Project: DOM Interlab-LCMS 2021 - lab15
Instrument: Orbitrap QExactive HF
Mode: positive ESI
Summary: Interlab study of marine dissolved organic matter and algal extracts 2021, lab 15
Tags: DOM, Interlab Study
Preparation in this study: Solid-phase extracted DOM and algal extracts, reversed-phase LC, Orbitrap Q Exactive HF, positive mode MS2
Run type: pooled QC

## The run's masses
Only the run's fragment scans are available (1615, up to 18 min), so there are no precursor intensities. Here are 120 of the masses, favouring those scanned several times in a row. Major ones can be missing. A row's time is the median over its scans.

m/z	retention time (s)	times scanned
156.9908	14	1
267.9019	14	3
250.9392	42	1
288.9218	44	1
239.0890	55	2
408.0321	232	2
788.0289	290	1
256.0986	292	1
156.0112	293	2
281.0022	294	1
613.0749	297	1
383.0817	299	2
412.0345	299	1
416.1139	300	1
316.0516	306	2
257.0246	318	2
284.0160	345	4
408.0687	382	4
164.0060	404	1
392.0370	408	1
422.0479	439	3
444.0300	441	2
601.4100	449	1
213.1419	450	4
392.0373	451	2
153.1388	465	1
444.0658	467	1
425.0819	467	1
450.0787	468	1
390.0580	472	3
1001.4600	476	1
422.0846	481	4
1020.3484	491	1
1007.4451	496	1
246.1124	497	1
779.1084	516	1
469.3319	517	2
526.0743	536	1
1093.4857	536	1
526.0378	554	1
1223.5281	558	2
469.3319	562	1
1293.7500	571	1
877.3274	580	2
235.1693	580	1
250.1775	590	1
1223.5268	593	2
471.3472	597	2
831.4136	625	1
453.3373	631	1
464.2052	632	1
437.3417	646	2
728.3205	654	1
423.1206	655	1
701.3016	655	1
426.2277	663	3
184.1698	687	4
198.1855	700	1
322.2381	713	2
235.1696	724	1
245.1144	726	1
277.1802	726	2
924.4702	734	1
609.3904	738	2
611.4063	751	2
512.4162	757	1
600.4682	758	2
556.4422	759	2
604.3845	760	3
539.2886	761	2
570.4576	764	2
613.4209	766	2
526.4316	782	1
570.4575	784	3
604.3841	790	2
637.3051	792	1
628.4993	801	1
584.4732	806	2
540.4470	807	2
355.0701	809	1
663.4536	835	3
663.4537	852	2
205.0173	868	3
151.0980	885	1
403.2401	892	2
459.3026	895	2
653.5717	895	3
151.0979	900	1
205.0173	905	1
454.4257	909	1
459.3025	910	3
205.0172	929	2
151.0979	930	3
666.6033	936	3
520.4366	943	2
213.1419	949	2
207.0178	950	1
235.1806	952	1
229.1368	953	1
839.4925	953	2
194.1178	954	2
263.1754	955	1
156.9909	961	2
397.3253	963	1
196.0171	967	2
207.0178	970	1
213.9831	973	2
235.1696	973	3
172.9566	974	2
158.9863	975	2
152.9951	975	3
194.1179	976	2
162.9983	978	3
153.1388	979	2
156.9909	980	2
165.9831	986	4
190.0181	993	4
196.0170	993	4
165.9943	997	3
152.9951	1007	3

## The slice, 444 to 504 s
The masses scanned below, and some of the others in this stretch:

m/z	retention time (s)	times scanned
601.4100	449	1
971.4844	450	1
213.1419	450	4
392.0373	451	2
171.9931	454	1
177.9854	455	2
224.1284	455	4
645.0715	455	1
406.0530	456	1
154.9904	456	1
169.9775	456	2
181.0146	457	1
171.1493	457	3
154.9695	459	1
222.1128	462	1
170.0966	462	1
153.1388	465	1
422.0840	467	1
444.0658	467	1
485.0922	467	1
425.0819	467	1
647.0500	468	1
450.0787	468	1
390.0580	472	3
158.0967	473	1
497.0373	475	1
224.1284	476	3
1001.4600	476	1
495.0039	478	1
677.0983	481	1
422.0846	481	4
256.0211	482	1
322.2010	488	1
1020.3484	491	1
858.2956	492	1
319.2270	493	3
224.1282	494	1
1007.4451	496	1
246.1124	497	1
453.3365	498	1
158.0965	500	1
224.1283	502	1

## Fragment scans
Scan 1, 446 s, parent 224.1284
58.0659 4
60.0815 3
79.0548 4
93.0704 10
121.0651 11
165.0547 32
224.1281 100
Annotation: Composition C12H18NO3+; not identified further. Estimated probability 1.00.
Peaks:
  224.1281 C12H18NO3+ (precursor)
  165.0547 C9H9O3+ loss of C3H9N
  121.0651 C8H9O+
  93.0704 C7H9+
  79.0548 C6H7+
  60.0815 C3H10N+
  58.0659 C3H8N+

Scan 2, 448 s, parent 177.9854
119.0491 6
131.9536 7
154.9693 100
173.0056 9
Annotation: Reads as inorganic or metal-containing ion. Estimated probability 0.80.

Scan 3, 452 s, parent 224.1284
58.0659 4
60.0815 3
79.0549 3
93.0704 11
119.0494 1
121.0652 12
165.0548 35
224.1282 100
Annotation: Composition C12H18NO3+; not identified further. Estimated probability 1.00.
Peaks:
  224.1282 C12H18NO3+ (precursor)
  165.0548 C9H9O3+ loss of C3H9N
  121.0652 C8H9O+
  93.0704 C7H9+
  79.0549 C6H7+
  60.0815 C3H10N+
  58.0659 C3H8N+

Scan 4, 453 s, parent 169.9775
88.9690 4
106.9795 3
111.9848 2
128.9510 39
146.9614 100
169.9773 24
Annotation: Reads as inorganic or metal-containing ion. Estimated probability 0.80.

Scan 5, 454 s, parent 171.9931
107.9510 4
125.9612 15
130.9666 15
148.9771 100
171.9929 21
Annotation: Reads as inorganic or metal-containing ion. Estimated probability 0.80.

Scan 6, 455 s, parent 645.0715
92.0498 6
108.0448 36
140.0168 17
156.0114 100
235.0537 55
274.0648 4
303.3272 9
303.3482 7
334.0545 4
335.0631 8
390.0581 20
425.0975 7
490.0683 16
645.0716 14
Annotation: Small ions: 108.0448 C6H6NO+, 92.0498 C6H6N+.

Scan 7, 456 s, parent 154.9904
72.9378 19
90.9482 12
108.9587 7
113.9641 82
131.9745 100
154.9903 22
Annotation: Reads as inorganic or metal-containing ion. Estimated probability 0.80.

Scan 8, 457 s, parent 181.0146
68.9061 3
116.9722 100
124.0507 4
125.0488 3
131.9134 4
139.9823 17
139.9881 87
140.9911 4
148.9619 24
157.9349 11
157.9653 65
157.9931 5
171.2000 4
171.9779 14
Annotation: Reads as inorganic or metal-containing ion. Estimated probability 0.80.

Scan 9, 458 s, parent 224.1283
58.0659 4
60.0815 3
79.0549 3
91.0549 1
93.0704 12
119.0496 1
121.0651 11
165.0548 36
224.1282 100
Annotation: Composition C12H18NO3+; not identified further. Estimated probability 1.00.
Peaks:
  224.1282 C12H18NO3+ (precursor)
  165.0548 C9H9O3+ loss of C3H9N
  121.0651 C8H9O+
  93.0704 C7H9+
  79.0549 C6H7+
  60.0815 C3H10N+
  58.0659 C3H8N+

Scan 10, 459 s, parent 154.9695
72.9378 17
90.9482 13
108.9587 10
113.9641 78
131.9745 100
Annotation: Reads as inorganic or metal-containing ion. Estimated probability 0.80.

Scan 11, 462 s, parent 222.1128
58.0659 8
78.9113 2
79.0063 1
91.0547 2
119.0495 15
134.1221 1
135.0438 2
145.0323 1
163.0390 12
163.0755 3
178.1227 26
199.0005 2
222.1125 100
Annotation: Composition C12H16NO3+; not identified further. Estimated probability 1.00.
Peaks:
  222.1125 C12H16NO3+ (precursor)
  178.1227 C11H16NO+ loss of CO2
  163.0755 C10H11O2+ loss of C2H5NO
  163.0390 C9H7O3+ loss of C3H9N
  135.0438 C8H7O2+ loss of C4H9NO
  119.0495 C8H7O+
  91.0547 C7H7+
  58.0659 C3H8N+
Chance of each structure for C12H16NO3 [M]+:
  C[N+](C)(C)CC(=O)c1ccc(C(=O)O)cc1 (in silico), p=0.09
  C[N+](C)(C)C(C(=O)O)C(=O)c1ccccc1 (in silico), p=0.07
  something else, p=0.84

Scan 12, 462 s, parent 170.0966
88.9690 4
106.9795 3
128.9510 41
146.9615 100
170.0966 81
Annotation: Best ion formula, uncertain: C12H12N+. Much of the strong signal is not assigned to this ion.

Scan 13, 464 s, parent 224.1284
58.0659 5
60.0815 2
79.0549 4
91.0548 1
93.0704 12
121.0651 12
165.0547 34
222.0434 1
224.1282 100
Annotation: Composition C12H18NO3+; not identified further. Estimated probability 1.00.
Peaks:
  224.1282 C12H18NO3+ (precursor)
  165.0547 C9H9O3+ loss of C3H9N
  121.0651 C8H9O+
  93.0704 C7H9+
  79.0549 C6H7+
  60.0815 C3H10N+
  58.0659 C3H8N+
Chance of each structure for C12H18NO3 [M]+:
  tyrosine betaine, C[N+](C)(C)C(Cc1ccc(O)cc1)C(=O)O, p=0.10
  C[N+](C)(C)CC(OC(=O)O)c1ccccc1 (in silico), p=0.05
  something else, p=0.85

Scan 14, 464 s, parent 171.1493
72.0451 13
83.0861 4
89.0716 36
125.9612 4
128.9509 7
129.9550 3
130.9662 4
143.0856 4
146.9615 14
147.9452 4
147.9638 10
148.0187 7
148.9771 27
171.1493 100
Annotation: Tentatively 3-Cyclohexyl-1,1-dimethylurea, CN(C)C(=O)NC1CCCCC1 (C9H18N2O, [M+H]+).

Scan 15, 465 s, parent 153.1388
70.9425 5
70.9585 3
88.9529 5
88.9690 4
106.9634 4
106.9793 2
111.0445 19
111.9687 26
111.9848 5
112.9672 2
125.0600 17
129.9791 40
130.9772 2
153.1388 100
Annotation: Reads as inorganic or metal-containing ion. Estimated probability 0.80.

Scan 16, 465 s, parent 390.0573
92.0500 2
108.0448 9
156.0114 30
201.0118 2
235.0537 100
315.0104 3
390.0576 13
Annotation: Likely formula C17H15N3O4S2 ([M+H]+, ion C17H16N3O4S2+). Estimated probability 0.87.
Peaks:
  390.0576 C17H16N3O4S2+ (precursor)
  235.0537 C11H11N2O2S+
  156.0114 C6H6NO2S+
  108.0448 C6H6NO+

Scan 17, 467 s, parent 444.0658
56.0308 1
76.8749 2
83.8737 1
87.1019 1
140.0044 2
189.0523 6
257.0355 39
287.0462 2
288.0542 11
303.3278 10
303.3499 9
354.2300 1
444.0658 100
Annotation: Likely formula C18H19N3O5S2 ([M+Na]+, ion C18H19N3NaO5S2+). Estimated probability 0.72. Class: Benzene and substituted derivatives. Another ion of the same compound would help confirm this.
Peaks:
  444.0658 C18H19N3NaO5S2+ (precursor)
  288.0542 C12H13N2NaO3S+•
  287.0462 C12H12N2NaO3S+

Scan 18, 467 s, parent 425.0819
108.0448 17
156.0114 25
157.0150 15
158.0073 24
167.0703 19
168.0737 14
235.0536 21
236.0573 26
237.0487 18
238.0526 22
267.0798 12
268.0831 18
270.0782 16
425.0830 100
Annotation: Small ions: 108.0448 C6H6NO+.

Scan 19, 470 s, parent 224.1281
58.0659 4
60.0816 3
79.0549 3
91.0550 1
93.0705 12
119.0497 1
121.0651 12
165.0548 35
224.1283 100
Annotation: Composition C12H18NO3+; not identified further. Estimated probability 1.00.
Peaks:
  224.1283 C12H18NO3+ (precursor)
  165.0548 C9H9O3+ loss of C3H9N
  121.0651 C8H9O+
  93.0705 C7H9+
  79.0549 C6H7+
  60.0816 C3H10N+
  58.0659 C3H8N+
Chance of each structure for C12H18NO3 [M]+:
  tyrosine betaine, C[N+](C)(C)C(Cc1ccc(O)cc1)C(=O)O, p=0.10
  C[N+](C)(C)CC(OC(=O)O)c1ccccc1 (in silico), p=0.05
  something else, p=0.85

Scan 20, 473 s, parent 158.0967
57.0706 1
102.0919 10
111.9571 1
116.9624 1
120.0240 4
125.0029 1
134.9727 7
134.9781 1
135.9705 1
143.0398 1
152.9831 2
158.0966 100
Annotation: Small ions: 57.0706 C4H9+.

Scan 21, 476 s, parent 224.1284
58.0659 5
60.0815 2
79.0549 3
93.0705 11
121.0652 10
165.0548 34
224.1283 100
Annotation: Composition C12H18NO3+; not identified further. Estimated probability 1.00.
Peaks:
  224.1283 C12H18NO3+ (precursor)
  165.0548 C9H9O3+ loss of C3H9N
  121.0652 C8H9O+
  93.0705 C7H9+
  79.0549 C6H7+
  60.0815 C3H10N+
  58.0659 C3H8N+

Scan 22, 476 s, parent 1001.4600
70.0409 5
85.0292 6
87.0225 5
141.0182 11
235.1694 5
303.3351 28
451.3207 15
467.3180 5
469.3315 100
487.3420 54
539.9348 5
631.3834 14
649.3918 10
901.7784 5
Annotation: [M+H]+ of C48H72O22; a weak lead is CC1(C(=O)OC2OC(CO)C(O)C(O)C2O)CCC2(C)CCC3(C)C(=CC(=O)C4C5(C)CCC(OC6OC(C(=O)O)C(O)C(O)C6OC6OC(C(=O)O)C(O)C(O)C6O)C(C)(CO)C5CCC43C)C2C1 or something close to it. Estimated probability 0.52.
Peaks:
  487.3420 C30H47O5+
  469.3315 C30H45O4+
  467.3180 C30H43O4+
  235.1694 C15H23O2+
  141.0182 C6H5O4+
  85.0292 C4H5O2+
Chance of each structure for C48H72O22 [M+H]+:
  CC1(C(=O)OC2OC(CO)C(O)C(O)C2O)CCC2(C)CCC3(C)C(=CC(=O)C4C5(C)CCC(OC6OC(C(=O)O)C(O)C(O)C6OC6OC(C(=O)O)C(O)C(O)C6O)C(C)(CO)C5CCC43C)C2C1, p=0.16
  something else, p=0.84

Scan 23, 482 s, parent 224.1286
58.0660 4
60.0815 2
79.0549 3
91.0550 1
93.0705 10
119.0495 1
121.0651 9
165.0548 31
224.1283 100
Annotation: Composition C12H18NO3+; not identified further. Estimated probability 1.00.
Peaks:
  224.1283 C12H18NO3+ (precursor)
  165.0548 C9H9O3+ loss of C3H9N
  121.0651 C8H9O+
  119.0495 C8H7O+
  93.0705 C7H9+
  79.0549 C6H7+
  60.0815 C3H10N+
  58.0660 C3H8N+
Chance of each structure for C12H18NO3 [M]+:
  tyrosine betaine, C[N+](C)(C)C(Cc1ccc(O)cc1)C(=O)O, p=0.10
  C[N+](C)(C)CC(OC(=O)O)c1ccccc1 (in silico), p=0.05
  something else, p=0.85

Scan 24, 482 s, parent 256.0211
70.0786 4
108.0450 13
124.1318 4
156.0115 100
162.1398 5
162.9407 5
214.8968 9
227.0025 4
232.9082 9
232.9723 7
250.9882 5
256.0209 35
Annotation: Tentatively Sulfathiazole, Nc1ccc(S(=O)(=O)Nc2nccs2)cc1 (C9H9N3O2S2, [M+H]+). Estimated probability 0.64.
Peaks:
  256.0209 C9H10N3O2S2+ (precursor)
  156.0115 C6H6NO2S+
  108.0450 C6H6NO+
Chance of each structure for C9H9N3O2S2 [M+H]+:
  Sulfathiazole, Nc1ccc(S(=O)(=O)Nc2nccs2)cc1, p=0.64
  something else, p=0.36

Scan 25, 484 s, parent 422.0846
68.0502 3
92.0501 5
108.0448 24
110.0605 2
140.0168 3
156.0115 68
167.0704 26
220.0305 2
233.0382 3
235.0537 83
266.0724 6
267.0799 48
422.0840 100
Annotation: Likely formula C18H19N3O5S2 ([M+H]+, ion C18H20N3O5S2+). Estimated probability 0.77. Class: Benzene and substituted derivatives.
Peaks:
  422.0840 C18H20N3O5S2+ (precursor)
  267.0799 C12H15N2O3S+
  235.0537 C11H11N2O2S+
  167.0704 C9H11O3+
  156.0115 C6H6NO2S+
  108.0448 C6H6NO+
  92.0501 C6H6N+

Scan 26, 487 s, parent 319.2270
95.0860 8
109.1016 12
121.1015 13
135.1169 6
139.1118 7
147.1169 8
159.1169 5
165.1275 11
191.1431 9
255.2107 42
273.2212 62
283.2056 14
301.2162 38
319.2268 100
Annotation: Composition C20H31O3+; not identified further.

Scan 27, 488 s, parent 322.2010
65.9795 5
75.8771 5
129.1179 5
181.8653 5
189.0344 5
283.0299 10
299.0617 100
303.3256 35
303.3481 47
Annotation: Reads as siloxane background ion. Estimated probability 0.95.

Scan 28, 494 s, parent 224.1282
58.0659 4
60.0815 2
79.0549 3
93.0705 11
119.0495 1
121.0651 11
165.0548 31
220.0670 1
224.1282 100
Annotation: Composition C12H18NO3+; not identified further. Estimated probability 1.00.
Peaks:
  224.1282 C12H18NO3+ (precursor)
  165.0548 C9H9O3+ loss of C3H9N
  121.0651 C8H9O+
  93.0705 C7H9+
  79.0549 C6H7+
  60.0815 C3H10N+
  58.0659 C3H8N+

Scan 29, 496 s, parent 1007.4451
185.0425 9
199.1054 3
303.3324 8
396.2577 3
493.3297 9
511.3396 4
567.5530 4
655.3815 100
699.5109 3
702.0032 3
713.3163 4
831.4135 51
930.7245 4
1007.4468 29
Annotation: Composition C48H72NaO21+; not identified further.

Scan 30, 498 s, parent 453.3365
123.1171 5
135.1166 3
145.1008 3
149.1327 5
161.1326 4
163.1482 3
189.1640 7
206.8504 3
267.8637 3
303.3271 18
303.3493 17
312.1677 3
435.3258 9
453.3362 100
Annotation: Best ion formula, uncertain: C30H45O3+.

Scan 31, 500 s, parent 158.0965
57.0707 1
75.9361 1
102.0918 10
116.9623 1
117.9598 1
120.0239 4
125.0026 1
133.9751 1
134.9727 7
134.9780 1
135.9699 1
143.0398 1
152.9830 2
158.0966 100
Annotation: Small ions: 57.0707 C4H9+.

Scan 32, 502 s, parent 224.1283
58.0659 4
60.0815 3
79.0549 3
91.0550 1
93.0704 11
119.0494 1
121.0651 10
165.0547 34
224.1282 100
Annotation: Composition C12H18NO3+; not identified further. Estimated probability 1.00.
Peaks:
  224.1282 C12H18NO3+ (precursor)
  165.0547 C9H9O3+ loss of C3H9N
  121.0651 C8H9O+
  119.0494 C8H7O+
  93.0704 C7H9+
  79.0549 C6H7+
  60.0815 C3H10N+
  58.0659 C3H8N+

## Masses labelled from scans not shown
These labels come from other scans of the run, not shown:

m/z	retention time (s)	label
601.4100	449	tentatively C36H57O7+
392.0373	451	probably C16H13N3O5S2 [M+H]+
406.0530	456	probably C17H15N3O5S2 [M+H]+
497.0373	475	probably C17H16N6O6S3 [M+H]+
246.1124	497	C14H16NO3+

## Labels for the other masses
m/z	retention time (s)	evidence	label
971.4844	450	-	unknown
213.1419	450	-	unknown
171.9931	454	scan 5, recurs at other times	probably an inorganic or metal-containing ion (perhaps background, or a peak's tail)
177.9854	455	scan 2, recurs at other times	probably an inorganic or metal-containing ion (perhaps background, or a peak's tail)
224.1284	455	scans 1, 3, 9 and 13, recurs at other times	C12H18NO3+ (perhaps background, or a peak's tail)
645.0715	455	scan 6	unknown
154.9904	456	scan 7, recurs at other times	probably an inorganic or metal-containing ion (perhaps background, or a peak's tail)
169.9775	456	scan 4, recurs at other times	probably an inorganic or metal-containing ion (perhaps background, or a peak's tail)
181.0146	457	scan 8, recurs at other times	probably an inorganic or metal-containing ion (perhaps background, or a peak's tail)
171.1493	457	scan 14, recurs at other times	tentatively 3-Cyclohexyl-1,1-dimethylurea, C9H18N2O [M+H]+ (perhaps background, or a peak's tail)
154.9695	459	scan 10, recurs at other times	probably an inorganic or metal-containing ion (perhaps background, or a peak's tail)
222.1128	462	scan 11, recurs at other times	C12H16NO3+ (perhaps background, or a peak's tail)
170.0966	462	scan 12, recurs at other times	tentatively C12H12N+ (the spectrum may be mixed) (perhaps background, or a peak's tail)
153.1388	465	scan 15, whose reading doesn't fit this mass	unknown
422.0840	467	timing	probably [M+H]+ of the molecule that gives 444.0658 (C18H19N3O5S2)
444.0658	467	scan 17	probably C18H19N3O5S2 [M+Na]+
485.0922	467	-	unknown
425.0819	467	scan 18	unknown
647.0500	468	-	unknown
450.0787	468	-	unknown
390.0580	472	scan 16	probably C17H15N3O4S2 [M+H]+
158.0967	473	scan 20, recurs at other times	unknown (perhaps background, or a peak's tail)
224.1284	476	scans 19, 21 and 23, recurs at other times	C12H18NO3+ (perhaps background, or a peak's tail)
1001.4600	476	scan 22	tentatively CC1(C(=O)OC2OC(CO)C(O)C(O)C2O)CCC2(C)CCC3(C)C(=CC(=O)C4C5(C)CCC(OC6OC(C(=O)O)C(O)C(O)C6OC6OC(C(=O)O)C(O)C(O)C6O)C(C)(CO)C5CCC43C)C2C1 or an isomer, C48H72O22 [M+H]+
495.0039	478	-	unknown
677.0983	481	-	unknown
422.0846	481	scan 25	probably C18H19N3O5S2 [M+H]+
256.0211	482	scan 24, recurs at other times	tentatively Sulfathiazole, C9H9N3O2S2 [M+H]+, often an added standard (perhaps background, or a peak's tail)
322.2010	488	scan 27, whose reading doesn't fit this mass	unknown
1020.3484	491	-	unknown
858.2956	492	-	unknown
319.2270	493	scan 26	probably C20H31O3+
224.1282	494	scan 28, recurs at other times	C12H18NO3+ (perhaps background, or a peak's tail)
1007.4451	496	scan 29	probably C48H72NaO21+
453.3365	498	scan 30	tentatively C30H45O3+
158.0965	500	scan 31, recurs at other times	unknown (perhaps background, or a peak's tail)
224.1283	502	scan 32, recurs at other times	C12H18NO3+ (perhaps background, or a peak's tail)

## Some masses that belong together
- At 467 s, 2 masses probably come from one molecule, C18H19N3O5S2: 444.0658 [M+Na]+ and 422.0840 [M+H]+.